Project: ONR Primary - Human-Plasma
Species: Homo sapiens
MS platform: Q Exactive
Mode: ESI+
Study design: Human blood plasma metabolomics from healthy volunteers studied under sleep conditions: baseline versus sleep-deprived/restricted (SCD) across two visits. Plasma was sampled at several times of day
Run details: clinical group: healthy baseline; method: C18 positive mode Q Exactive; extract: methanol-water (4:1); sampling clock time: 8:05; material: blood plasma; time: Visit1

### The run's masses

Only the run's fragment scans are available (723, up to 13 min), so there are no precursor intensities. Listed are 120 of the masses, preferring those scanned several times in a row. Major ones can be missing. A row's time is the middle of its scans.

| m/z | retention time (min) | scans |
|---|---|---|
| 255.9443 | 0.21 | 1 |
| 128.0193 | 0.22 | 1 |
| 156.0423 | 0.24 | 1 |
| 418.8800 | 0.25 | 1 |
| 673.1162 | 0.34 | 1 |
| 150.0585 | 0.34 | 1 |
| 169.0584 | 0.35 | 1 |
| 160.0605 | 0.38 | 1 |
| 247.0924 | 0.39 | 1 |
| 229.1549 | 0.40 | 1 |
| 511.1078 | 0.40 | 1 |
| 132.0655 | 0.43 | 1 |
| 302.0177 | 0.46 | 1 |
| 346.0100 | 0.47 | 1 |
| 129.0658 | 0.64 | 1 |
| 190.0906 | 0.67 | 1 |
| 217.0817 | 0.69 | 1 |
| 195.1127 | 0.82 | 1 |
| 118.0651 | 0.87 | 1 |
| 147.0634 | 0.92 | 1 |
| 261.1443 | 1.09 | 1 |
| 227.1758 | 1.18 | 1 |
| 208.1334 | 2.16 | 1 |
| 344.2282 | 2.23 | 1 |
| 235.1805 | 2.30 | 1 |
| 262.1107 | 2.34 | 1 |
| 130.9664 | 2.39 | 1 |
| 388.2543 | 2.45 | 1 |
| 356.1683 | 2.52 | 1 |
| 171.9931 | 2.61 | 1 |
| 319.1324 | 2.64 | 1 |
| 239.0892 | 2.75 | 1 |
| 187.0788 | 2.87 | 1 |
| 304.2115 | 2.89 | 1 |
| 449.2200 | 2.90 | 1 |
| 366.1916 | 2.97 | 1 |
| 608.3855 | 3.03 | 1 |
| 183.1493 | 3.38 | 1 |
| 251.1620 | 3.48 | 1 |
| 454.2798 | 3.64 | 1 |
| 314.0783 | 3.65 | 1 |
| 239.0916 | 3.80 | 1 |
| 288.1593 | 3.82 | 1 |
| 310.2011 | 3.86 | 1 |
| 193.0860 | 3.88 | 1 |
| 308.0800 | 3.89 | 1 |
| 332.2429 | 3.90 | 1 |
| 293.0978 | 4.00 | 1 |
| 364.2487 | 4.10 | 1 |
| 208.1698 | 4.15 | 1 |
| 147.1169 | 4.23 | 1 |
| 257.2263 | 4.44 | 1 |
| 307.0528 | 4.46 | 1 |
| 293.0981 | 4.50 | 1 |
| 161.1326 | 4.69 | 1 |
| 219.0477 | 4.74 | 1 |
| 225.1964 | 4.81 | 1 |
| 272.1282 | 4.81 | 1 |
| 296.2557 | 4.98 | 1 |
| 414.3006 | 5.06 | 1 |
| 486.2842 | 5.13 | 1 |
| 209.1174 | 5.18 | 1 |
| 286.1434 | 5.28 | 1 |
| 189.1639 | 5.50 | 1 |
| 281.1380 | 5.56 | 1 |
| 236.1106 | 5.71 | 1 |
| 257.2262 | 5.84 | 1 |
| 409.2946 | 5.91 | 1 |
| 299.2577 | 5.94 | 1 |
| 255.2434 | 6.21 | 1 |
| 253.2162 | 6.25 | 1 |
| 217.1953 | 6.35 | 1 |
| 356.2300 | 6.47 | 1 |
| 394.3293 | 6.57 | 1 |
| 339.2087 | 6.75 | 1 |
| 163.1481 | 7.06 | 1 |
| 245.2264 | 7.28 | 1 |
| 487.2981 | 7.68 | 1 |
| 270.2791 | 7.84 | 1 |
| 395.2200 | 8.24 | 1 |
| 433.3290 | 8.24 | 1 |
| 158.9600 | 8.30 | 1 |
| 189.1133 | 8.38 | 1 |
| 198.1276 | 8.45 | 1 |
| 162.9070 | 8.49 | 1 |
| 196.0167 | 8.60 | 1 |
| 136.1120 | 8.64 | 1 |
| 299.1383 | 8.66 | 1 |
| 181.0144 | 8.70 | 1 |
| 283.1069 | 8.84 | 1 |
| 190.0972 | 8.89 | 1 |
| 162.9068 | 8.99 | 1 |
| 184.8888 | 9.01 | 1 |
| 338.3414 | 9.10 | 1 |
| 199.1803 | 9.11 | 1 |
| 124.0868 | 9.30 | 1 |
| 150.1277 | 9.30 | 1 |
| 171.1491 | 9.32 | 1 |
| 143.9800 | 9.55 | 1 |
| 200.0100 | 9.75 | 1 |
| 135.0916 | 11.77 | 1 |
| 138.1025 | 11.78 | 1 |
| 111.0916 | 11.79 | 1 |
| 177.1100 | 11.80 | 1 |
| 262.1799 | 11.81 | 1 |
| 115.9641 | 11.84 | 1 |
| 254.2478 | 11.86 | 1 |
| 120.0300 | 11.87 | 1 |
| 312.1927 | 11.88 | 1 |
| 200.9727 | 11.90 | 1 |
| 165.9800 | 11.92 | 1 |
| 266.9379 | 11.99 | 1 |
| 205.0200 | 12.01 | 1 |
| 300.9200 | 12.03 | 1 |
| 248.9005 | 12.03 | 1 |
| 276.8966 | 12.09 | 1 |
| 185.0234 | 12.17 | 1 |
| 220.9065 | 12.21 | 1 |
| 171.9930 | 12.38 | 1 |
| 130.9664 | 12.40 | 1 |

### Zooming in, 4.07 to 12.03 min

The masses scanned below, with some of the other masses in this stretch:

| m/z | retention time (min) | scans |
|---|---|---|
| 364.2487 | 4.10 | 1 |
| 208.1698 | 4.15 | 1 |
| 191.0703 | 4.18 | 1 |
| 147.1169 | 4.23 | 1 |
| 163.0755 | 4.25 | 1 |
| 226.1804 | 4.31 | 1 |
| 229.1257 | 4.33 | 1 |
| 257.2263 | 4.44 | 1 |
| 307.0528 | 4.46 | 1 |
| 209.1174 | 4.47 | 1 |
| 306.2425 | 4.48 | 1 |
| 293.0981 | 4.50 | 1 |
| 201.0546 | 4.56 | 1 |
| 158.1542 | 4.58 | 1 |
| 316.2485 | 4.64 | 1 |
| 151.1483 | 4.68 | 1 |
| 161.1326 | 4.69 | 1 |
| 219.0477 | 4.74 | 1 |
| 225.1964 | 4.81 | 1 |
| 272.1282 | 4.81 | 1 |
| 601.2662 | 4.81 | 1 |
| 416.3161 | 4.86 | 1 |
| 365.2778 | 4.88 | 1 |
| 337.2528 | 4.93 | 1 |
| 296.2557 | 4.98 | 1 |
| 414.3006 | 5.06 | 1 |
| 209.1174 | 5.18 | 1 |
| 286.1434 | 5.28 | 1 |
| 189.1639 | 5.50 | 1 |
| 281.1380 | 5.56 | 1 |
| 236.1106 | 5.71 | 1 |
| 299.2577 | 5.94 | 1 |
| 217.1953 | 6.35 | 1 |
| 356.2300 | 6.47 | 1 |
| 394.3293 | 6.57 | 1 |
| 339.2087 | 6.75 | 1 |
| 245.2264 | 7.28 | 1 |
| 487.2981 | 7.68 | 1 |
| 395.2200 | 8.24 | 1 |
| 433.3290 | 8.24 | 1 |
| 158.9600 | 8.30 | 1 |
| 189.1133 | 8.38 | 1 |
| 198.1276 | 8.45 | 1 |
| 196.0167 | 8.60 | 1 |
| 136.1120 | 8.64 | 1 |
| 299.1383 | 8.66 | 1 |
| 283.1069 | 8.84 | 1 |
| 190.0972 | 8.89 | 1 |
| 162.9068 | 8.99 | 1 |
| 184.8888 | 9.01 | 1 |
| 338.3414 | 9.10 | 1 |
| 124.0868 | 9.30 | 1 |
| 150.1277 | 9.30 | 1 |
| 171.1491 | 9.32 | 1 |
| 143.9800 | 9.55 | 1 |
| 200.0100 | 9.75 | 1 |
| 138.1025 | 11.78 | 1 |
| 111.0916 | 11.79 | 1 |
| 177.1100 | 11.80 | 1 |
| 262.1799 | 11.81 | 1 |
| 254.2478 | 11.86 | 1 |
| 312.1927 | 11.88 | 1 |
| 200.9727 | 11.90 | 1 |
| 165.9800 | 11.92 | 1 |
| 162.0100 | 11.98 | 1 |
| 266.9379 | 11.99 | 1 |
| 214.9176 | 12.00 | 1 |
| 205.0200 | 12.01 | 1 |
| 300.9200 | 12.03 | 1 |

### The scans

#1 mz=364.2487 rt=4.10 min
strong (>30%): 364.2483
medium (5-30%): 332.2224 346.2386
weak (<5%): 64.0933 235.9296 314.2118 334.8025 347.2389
C21H34NO4+; most likely C21H33NO4 as [M+H]+. No structure assigned. Confidence 0.96. Class: Prenol lipids.
Possible structures for C21H33NO4 [M+H]+ (probability): CCN1CC2CCC(OC)C34C2CC(C13)C1(O)CC(O)C2CC4C1C2O (in silico): 6%; COC1CC2(O)C3CC4C5(C)CCC(O)C4(C4CC1C(O)C42)C3N(C)C5 (in silico): 5%; something else: 89%
Fragment ions: 364.2483 C21H34NO4+ (precursor); 346.2386 C21H32NO3+ (H2O lost); 332.2224 C20H30NO3+ (CH4O lost); 314.2118 C20H28NO2+

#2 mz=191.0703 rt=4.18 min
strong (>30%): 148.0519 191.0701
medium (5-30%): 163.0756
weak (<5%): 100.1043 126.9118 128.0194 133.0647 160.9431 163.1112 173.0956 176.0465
Ion formula C11H11O3+; adduct and structure open. Confidence 1.00.
Fragment ions: 191.0701 C11H11O3+ (precursor); 176.0465 C10H8O3+•; 163.0756 C10H11O2+ (CO lost); 148.0519 C9H8O2+•; 133.0647 C9H9O+ (C2H2O2 lost)

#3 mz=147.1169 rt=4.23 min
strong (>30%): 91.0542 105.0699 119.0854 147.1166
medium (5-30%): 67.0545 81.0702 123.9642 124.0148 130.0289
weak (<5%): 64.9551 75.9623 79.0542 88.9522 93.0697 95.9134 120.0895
Ion formula C11H15+; adduct and structure open. Confidence 1.00.
Fragment ions: 147.1166 C11H15+ (precursor); 119.0854 C9H11+ (C2H4 lost); 105.0699 C8H9+ (C3H6 lost); 93.0697 C7H9+ (C4H6 lost); 91.0542 C7H7+ (C4H8 lost); 81.0702 C6H9+ (C5H6 lost); 79.0542 C6H7+ (C5H8 lost); 67.0545 C5H7+ (C6H8 lost)

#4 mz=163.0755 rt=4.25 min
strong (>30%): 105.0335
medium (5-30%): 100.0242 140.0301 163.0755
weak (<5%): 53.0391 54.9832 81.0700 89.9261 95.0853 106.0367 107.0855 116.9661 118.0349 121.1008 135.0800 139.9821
Ion formula C10H11O2+; adduct and structure open. Confidence 0.94.
Possible structures (probability): 3-hydroxypropyl benzoate, O=C(OCCCO)c1ccccc1 as [M+H-H2O]+: 5%; Benzoylacetone, CC(=O)CC(=O)c1ccccc1 as [M+H]+: 5%; Allyl benzoate, C=CCOC(=O)c1ccccc1 as [M+H]+: 4%; something else: 86%
Fragment ions: 163.0755 C10H11O2+ (precursor); 105.0335 C7H5O+ (C3H6O lost)

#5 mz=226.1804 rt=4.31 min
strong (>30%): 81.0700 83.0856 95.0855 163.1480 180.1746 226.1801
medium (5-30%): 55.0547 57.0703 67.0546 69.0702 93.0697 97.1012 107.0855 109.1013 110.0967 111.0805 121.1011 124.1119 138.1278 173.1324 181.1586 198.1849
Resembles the [M+H-H2O]+ spectrum of FA 13:1;O2 (m/z 227.1642); the precursor differs by +HN -O. Ion formula C13H24NO2+. Reads as O replaced by NH (such as acid to amide). The link is tentative.
Fragment ions: 226.1801 C13H24NO2+ (precursor); 181.1586 C12H21O+ (CH3NO lost); 180.1746 C12H22N+ (CH2O2 lost); 163.1480 C12H19+ (CH5NO2 lost); 138.1278 C9H16N+ (C4H8O2 lost); 124.1119 C8H14N+; 121.1011 C9H13+; 111.0805 C7H11O+; 110.0967 C7H12N+; 109.1013 C8H13+; 107.0855 C8H11+; 97.1012 C7H13+; 95.0855 C7H11+; 93.0697 C7H9+; 83.0856 C6H11+; 81.0700 C6H9+; 69.0702 C5H9+; 67.0546 C5H7+; 57.0703 C4H9+; 55.0547 C4H7+

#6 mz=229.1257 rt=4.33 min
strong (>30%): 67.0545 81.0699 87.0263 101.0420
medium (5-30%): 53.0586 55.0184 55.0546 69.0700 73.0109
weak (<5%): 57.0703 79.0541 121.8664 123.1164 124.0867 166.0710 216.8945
Ion formula C12H21O2S+; adduct and structure open. Confidence 0.99.
Fragment ions: 123.1164 C9H15+; 101.0420 C5H9S+; 87.0263 C4H7S+; 81.0699 C6H9+; 79.0541 C6H7+; 73.0109 C3H5S+; 69.0700 C5H9+; 67.0545 C5H7+; 57.0703 C4H9+; 55.0546 C4H7+; 55.0184 C3H3O+

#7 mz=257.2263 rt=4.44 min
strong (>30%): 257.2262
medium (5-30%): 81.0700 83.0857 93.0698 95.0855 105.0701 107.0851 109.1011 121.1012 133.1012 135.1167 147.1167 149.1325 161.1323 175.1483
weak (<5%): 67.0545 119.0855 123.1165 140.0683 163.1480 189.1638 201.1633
Ion formula C19H29+; adduct and structure open. Confidence 1.00.
Possible structures (probability): Androstane-3,17-diol, CC12CCC3C(CCC4CC(O)CCC43C)C1CCC2O as [M+H-2H2O]+: 17%; CC12CCCC1C1CC=C3CC(O)CCC3(C)C1CC2 as [M+H-H2O]+: 9%; CC12CCCC=C1CCC1C2CCC2(C)C(O)CCC12 as [M+H-H2O]+: 9%; something else: 65%
Fragment ions: 257.2262 C19H29+ (precursor); 201.1633 C15H21+ (C4H8 lost); 189.1638 C14H21+ (C5H8 lost); 175.1483 C13H19+ (C6H10 lost); 163.1480 C12H19+ (C7H10 lost); 161.1323 C12H17+ (C7H12 lost); 149.1325 C11H17+; 147.1167 C11H15+; 135.1167 C10H15+; 133.1012 C10H13+; 123.1165 C9H15+; 121.1012 C9H13+; 119.0855 C9H11+; 109.1011 C8H13+; 107.0851 C8H11+; 105.0701 C8H9+; 95.0855 C7H11+; 93.0698 C7H9+; 83.0857 C6H11+; 81.0700 C6H9+; 67.0545 C5H7+

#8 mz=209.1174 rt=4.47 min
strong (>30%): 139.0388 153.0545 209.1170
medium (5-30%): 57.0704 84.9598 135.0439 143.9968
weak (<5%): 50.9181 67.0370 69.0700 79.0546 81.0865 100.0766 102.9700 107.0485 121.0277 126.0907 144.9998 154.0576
Ion formula C12H17O3+; adduct and structure open. Confidence 1.00.
Possible structures for C12H16O3 [M+H]+ (probability): 1-(2,4-dihydroxyphenyl)-3-methylpentan-1-one, CCC(C)CC(=O)c1ccc(O)cc1O: 11%; 1-(2,4-dihydroxyphenyl)-3,3-dimethylbutan-1-one, CC(C)(C)CC(=O)c1ccc(O)cc1O: 3%; something else: 86%
Fragment ions: 209.1170 C12H17O3+ (precursor); 153.0545 C8H9O3+ (C4H8 lost); 139.0388 C7H7O3+ (C5H10 lost); 135.0439 C8H7O2+ (C4H10O lost); 57.0704 C4H9+

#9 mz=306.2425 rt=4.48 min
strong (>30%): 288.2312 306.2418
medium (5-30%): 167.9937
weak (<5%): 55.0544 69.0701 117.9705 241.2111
Ion formula C19H32NO2+; adduct and structure open. Confidence 0.99.
Fragment ions: 306.2418 C19H32NO2+ (precursor); 288.2312 C19H30NO+ (H2O lost); 69.0701 C5H9+; 55.0544 C4H7+

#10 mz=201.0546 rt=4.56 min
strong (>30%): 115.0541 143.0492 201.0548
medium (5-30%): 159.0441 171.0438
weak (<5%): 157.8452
Ion formula C12H9O3+; adduct and structure open. Confidence 1.00. Class: Benzodioxoles.
Fragment ions: 201.0548 C12H9O3+ (precursor); 171.0438 C11H7O2+ (CH2O lost); 159.0441 C10H7O2+ (C2H2O lost); 143.0492 C10H7O+ (C2H2O2 lost); 115.0541 C9H7+ (C3H2O3 lost)

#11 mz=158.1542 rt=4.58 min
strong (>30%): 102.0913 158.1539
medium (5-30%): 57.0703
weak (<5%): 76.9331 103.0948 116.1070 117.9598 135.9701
C9H20NO+; most likely C9H19NO as [M+H]+. No structure assigned. Confidence 0.98.
Fragment ions: 158.1539 C9H20NO+ (precursor); 102.0913 C5H12NO+ (C4H8 lost); 57.0703 C4H9+

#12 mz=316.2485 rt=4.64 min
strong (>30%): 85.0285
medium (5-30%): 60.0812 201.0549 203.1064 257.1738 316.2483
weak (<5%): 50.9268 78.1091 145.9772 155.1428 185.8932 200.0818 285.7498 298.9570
Fragments are those of a acylcarnitine. Mass fits CAR 10:0, C17H33NO4, as [M+H]+. Branching and the place of the chain on the backbone are not determined.
Fragment ions: 316.2483 C17H34NO4+ (precursor); 257.1738 C14H25O4+ (C3H9N lost); 155.1428 C10H19O+; 85.0285 C4H5O2+; 60.0812 C3H10N+

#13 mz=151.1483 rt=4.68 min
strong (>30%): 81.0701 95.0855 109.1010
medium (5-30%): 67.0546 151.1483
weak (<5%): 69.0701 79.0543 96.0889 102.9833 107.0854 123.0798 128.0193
Ion formula C11H19+; adduct and structure open. Confidence 1.00.
Fragment ions: 151.1483 C11H19+ (precursor); 109.1010 C8H13+ (C3H6 lost); 95.0855 C7H11+ (C4H8 lost); 81.0701 C6H9+ (C5H10 lost); 79.0543 C6H7+ (C5H12 lost); 67.0546 C5H7+ (C6H12 lost)

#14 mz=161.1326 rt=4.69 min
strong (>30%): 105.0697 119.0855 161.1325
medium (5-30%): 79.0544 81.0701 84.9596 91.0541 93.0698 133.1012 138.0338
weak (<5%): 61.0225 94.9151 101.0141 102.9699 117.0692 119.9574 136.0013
Ion formula C12H17+; adduct and structure open. Confidence 1.00.
Possible structures for C12H18O [M+H-H2O]+ (probability): CC1(C)C2CC=C(C3(O)CC3)C1C2: 10%; 2-ethenyl-6-ethylidenebicyclo[2.2.2]octan-2-ol, C=CC1(O)CC2CCC1C(=CC)C2: 8%; something else: 82%
Fragment ions: 161.1325 C12H17+ (precursor); 133.1012 C10H13+ (C2H4 lost); 119.0855 C9H11+ (C3H6 lost); 117.0692 C9H9+ (C3H8 lost); 105.0697 C8H9+ (C4H8 lost); 93.0698 C7H9+ (C5H8 lost); 91.0541 C7H7+ (C5H10 lost); 81.0701 C6H9+ (C6H8 lost); 79.0544 C6H7+ (C6H10 lost)

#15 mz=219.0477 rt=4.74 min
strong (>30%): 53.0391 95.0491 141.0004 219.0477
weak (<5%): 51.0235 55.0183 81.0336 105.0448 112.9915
Diphenylsulfone, C12H10O2S, [M+H]+, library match (level 2). SMILES O=S(=O)(c1ccccc1)c1ccccc1.
Fragment ions: 219.0477 C12H11O2S+ (precursor); 141.0004 C6H5O2S+ from *S(=O)(=O)c1ccccc1; 95.0491 C6H7O+; 81.0336 C5H5O+; 55.0183 C3H3O+; 53.0391 C4H5+; 51.0235 C4H3+

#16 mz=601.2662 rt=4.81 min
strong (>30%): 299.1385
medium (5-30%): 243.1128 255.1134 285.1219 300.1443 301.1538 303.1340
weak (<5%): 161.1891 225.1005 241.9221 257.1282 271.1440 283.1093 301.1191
Ion formula C33H37N4O7+; adduct and structure open. Confidence 0.95. Class: Tetrapyrroles and derivatives.
Fragment ions: 303.1340 C16H19N2O4+; 301.1538 C17H21N2O3+; 299.1385 C17H19N2O3+; 255.1134 C15H15N2O2+; 243.1128 C14H15N2O2+

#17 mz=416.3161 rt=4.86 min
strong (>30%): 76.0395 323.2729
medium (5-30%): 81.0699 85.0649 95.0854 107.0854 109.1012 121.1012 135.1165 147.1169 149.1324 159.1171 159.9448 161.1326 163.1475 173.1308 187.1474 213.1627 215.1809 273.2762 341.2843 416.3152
Ion formula C26H42NO3+; adduct and structure open. Confidence 1.00. Class: Steroids and steroid derivatives.
Fragment ions: 416.3152 C26H42NO3+ (precursor); 341.2843 C24H37O+ (C2H5NO2 lost); 323.2729 C24H35+ (C2H7NO3 lost); 187.1474 C14H19+; 163.1475 C12H19+; 161.1326 C12H17+; 159.1171 C12H15+; 149.1324 C11H17+; 147.1169 C11H15+; 135.1165 C10H15+; 121.1012 C9H13+; 109.1012 C8H13+; 107.0854 C8H11+; 95.0854 C7H11+; 85.0649 C5H9O+; 81.0699 C6H9+; 76.0395 C2H6NO2+

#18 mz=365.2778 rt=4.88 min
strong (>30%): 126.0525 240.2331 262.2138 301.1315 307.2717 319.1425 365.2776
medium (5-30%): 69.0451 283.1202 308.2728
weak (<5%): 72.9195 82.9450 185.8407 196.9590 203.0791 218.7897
[M+Na]+ of C19H38N2O3: Lauramidopropyl betaine, CCCCCCCCCCCC(=O)NCCC[N+](C)(C)CC(=O)[O-], or an isomer much like it. Confidence 0.98.
Fragment ions: 365.2776 C19H38N2NaO3+ (precursor); 307.2717 C17H36N2NaO+ (C2H2O2 lost); 262.2138 C15H29NNaO+; 240.2331 C15H30NO+; 126.0525 C4H9NNaO2+; 69.0451 C3H5N2+

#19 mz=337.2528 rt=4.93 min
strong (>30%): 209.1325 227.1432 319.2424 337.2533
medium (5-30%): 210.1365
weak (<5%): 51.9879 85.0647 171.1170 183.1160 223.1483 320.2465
Tentative composition C24H33O+. Confidence 0.84.
Fragment ions: 337.2533 C24H33O+ (precursor); 319.2424 C24H31+ (H2O lost); 227.1432 C16H19O+; 223.1483 C17H19+; 209.1325 C16H17+; 183.1160 C14H15+; 171.1170 C13H15+; 85.0647 C5H9O+

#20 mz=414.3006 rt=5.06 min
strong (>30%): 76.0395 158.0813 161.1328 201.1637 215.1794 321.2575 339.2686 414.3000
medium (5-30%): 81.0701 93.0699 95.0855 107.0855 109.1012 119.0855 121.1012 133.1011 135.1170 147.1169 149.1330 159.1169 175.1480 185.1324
Glycoursodeoxycholic acid, C26H43NO5, [M+H-2H2O]+, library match (level 2). SMILES C(CC(=O)NCC(=O)O)C(C)C1CCC2C3C(O)CC4CC(O)CCC4(C)C3CCC12C.
Fragment ions: 414.3000 C26H40NO3+ (precursor); 339.2686 C24H35O+ (C2H5NO2 lost); 321.2575 C24H33+ (C2H7NO3 lost); 215.1794 C16H23+; 201.1637 C15H21+; 185.1324 C14H17+; 175.1480 C13H19+; 161.1328 C12H17+; 159.1169 C12H15+; 158.0813 C7H12NO3+ from *C(C)CCC(=O)NCC(=O)O; 149.1330 C11H17+; 147.1169 C11H15+; 135.1170 C10H15+; 133.1011 C10H13+; 121.1012 C9H13+; 119.0855 C9H11+; 109.1012 C8H13+; 107.0855 C8H11+; 95.0855 C7H11+; 93.0699 C7H9+; 81.0701 C6H9+; 76.0395 C2H6NO2+

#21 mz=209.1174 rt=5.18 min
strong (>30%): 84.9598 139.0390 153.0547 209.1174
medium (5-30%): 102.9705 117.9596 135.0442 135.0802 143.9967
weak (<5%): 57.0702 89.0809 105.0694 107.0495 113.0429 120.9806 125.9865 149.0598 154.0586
Ion formula C12H17O3+; adduct and structure open. Confidence 1.00.
Possible structures for C12H16O3 [M+H]+ (probability): 1-(2,4-dihydroxyphenyl)-3-methylpentan-1-one, CCC(C)CC(=O)c1ccc(O)cc1O: 11%; 1-(2,4-dihydroxyphenyl)-3,3-dimethylbutan-1-one, CC(C)(C)CC(=O)c1ccc(O)cc1O: 3%; something else: 86%
Fragment ions: 209.1174 C12H17O3+ (precursor); 153.0547 C8H9O3+ (C4H8 lost); 149.0598 C9H9O2+ (C3H8O lost); 139.0390 C7H7O3+ (C5H10 lost); 135.0802 C9H11O+ (C3H6O2 lost); 135.0442 C8H7O2+ (C4H10O lost); 107.0495 C7H7O+; 105.0694 C8H9+; 57.0702 C4H9+

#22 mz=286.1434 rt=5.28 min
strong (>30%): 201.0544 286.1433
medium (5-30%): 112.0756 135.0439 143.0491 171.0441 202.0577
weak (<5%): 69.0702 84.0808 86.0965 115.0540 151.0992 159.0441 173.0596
Neutral formula C17H19NO3 ([M+H]+); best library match Piperine, SMILES O=C(C=CC=Cc1ccc2c(c1)OCO2)N1CCCCC1. (Alkaloids and derivatives).
Fragment ions: 286.1433 C17H20NO3+ (precursor); 201.0544 C12H9O3+ from *C(=O)C=CC=Cc1ccc2c(c1)OCO2; 173.0596 C11H9O2+ from *C=CC=Cc1ccc2c(c1)OCO2; 171.0441 C11H7O2+; 159.0441 C10H7O2+; 143.0491 C10H7O+; 135.0439 C8H7O2+; 115.0540 C9H7+; 112.0756 C6H10NO+ from *C(=O)N1CCCCC1; 86.0965 C5H12N+ from *N1CCCCC1; 84.0808 C5H10N+ tetrahydropyridinium (piperidine type); 69.0702 C5H9+

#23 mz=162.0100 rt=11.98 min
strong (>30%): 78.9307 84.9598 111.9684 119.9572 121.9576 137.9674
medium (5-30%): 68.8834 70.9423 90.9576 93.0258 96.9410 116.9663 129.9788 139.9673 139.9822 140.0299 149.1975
Likely inorganic or metal-containing ion. Confidence 0.65.

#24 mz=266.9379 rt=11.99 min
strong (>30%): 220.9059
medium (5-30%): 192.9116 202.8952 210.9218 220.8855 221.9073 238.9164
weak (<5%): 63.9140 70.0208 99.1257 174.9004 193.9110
Likely inorganic or metal-containing ion. Confidence 0.80.

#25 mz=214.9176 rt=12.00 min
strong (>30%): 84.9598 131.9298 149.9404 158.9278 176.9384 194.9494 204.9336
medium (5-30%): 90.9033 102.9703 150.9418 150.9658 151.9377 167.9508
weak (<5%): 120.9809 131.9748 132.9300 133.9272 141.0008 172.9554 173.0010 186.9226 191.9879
Likely inorganic or metal-containing ion. Confidence 0.80.

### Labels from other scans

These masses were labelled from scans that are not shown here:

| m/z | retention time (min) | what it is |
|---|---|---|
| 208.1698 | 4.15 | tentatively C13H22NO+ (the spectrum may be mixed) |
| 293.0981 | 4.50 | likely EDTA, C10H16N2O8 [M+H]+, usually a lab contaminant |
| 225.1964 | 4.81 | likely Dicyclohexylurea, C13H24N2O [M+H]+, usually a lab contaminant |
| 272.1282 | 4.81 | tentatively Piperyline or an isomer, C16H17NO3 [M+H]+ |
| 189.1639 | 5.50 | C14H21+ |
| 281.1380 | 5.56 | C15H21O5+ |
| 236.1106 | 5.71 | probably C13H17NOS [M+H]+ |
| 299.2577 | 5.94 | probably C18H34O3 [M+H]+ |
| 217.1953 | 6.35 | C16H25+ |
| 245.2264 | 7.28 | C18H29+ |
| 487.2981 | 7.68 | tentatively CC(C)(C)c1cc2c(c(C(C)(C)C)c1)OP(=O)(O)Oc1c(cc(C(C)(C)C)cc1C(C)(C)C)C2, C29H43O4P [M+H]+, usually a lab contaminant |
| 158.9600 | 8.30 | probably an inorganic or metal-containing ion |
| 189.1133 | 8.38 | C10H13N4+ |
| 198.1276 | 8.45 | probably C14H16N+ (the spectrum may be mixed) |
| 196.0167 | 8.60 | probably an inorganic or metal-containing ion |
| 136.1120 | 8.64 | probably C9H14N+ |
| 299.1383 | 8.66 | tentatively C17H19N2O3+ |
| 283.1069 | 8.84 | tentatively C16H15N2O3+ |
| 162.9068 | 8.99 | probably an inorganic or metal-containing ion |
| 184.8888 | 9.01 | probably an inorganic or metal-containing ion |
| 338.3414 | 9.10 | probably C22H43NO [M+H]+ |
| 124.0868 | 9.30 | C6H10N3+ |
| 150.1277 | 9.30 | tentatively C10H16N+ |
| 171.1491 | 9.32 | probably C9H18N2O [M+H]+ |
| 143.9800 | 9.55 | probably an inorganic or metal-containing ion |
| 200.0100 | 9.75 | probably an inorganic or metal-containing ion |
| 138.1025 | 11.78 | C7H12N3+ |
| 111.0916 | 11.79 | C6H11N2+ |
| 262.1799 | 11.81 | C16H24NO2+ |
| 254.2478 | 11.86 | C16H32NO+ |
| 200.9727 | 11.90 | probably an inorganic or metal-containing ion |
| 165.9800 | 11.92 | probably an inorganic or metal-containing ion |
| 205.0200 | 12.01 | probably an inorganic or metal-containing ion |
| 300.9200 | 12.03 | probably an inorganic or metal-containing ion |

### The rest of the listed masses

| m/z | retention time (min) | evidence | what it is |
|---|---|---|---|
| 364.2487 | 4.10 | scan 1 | probably C21H33NO4 [M+H]+ |
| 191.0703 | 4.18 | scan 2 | C11H11O3+ |
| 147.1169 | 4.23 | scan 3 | C11H15+ |
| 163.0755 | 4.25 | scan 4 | C10H11O2+ |
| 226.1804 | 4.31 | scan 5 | C13H24NO2+ |
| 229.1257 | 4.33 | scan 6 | C12H21O2S+ |
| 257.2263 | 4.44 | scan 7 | C19H29+ |
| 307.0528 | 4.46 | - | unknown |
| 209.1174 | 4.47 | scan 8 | C12H17O3+ |
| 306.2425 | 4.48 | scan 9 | C19H32NO2+ |
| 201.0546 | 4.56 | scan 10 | C12H9O3+ |
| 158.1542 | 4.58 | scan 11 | probably C9H19NO [M+H]+ |
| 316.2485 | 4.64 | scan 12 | CAR 10:0, C17H33NO4 [M+H]+ |
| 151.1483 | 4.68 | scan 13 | C11H19+ |
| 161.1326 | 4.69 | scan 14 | C12H17+ |
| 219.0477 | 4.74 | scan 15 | putatively Diphenylsulfone, C12H10O2S [M+H]+, usually a lab contaminant |
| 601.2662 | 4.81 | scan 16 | C33H37N4O7+ |
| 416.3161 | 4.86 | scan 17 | C26H42NO3+ |
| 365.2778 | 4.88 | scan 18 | Lauramidopropyl betaine or an isomer, C19H38N2O3 [M+Na]+, usually a lab contaminant |
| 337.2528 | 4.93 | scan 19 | tentatively C24H33O+ |
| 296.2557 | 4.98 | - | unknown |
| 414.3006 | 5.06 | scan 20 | putatively Glycoursodeoxycholic acid, C26H43NO5 [M+H-2H2O]+ |
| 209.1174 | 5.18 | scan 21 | C12H17O3+ |
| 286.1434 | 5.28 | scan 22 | putatively Piperine, C17H19NO3 [M+H]+ |
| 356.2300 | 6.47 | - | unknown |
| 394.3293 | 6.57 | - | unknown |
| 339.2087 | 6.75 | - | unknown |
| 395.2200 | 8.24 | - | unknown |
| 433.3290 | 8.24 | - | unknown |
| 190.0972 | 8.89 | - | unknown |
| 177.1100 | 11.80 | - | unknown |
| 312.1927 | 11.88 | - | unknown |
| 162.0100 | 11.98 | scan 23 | probably an inorganic or metal-containing ion |
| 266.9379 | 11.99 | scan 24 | probably an inorganic or metal-containing ion |
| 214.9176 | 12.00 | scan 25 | probably an inorganic or metal-containing ion |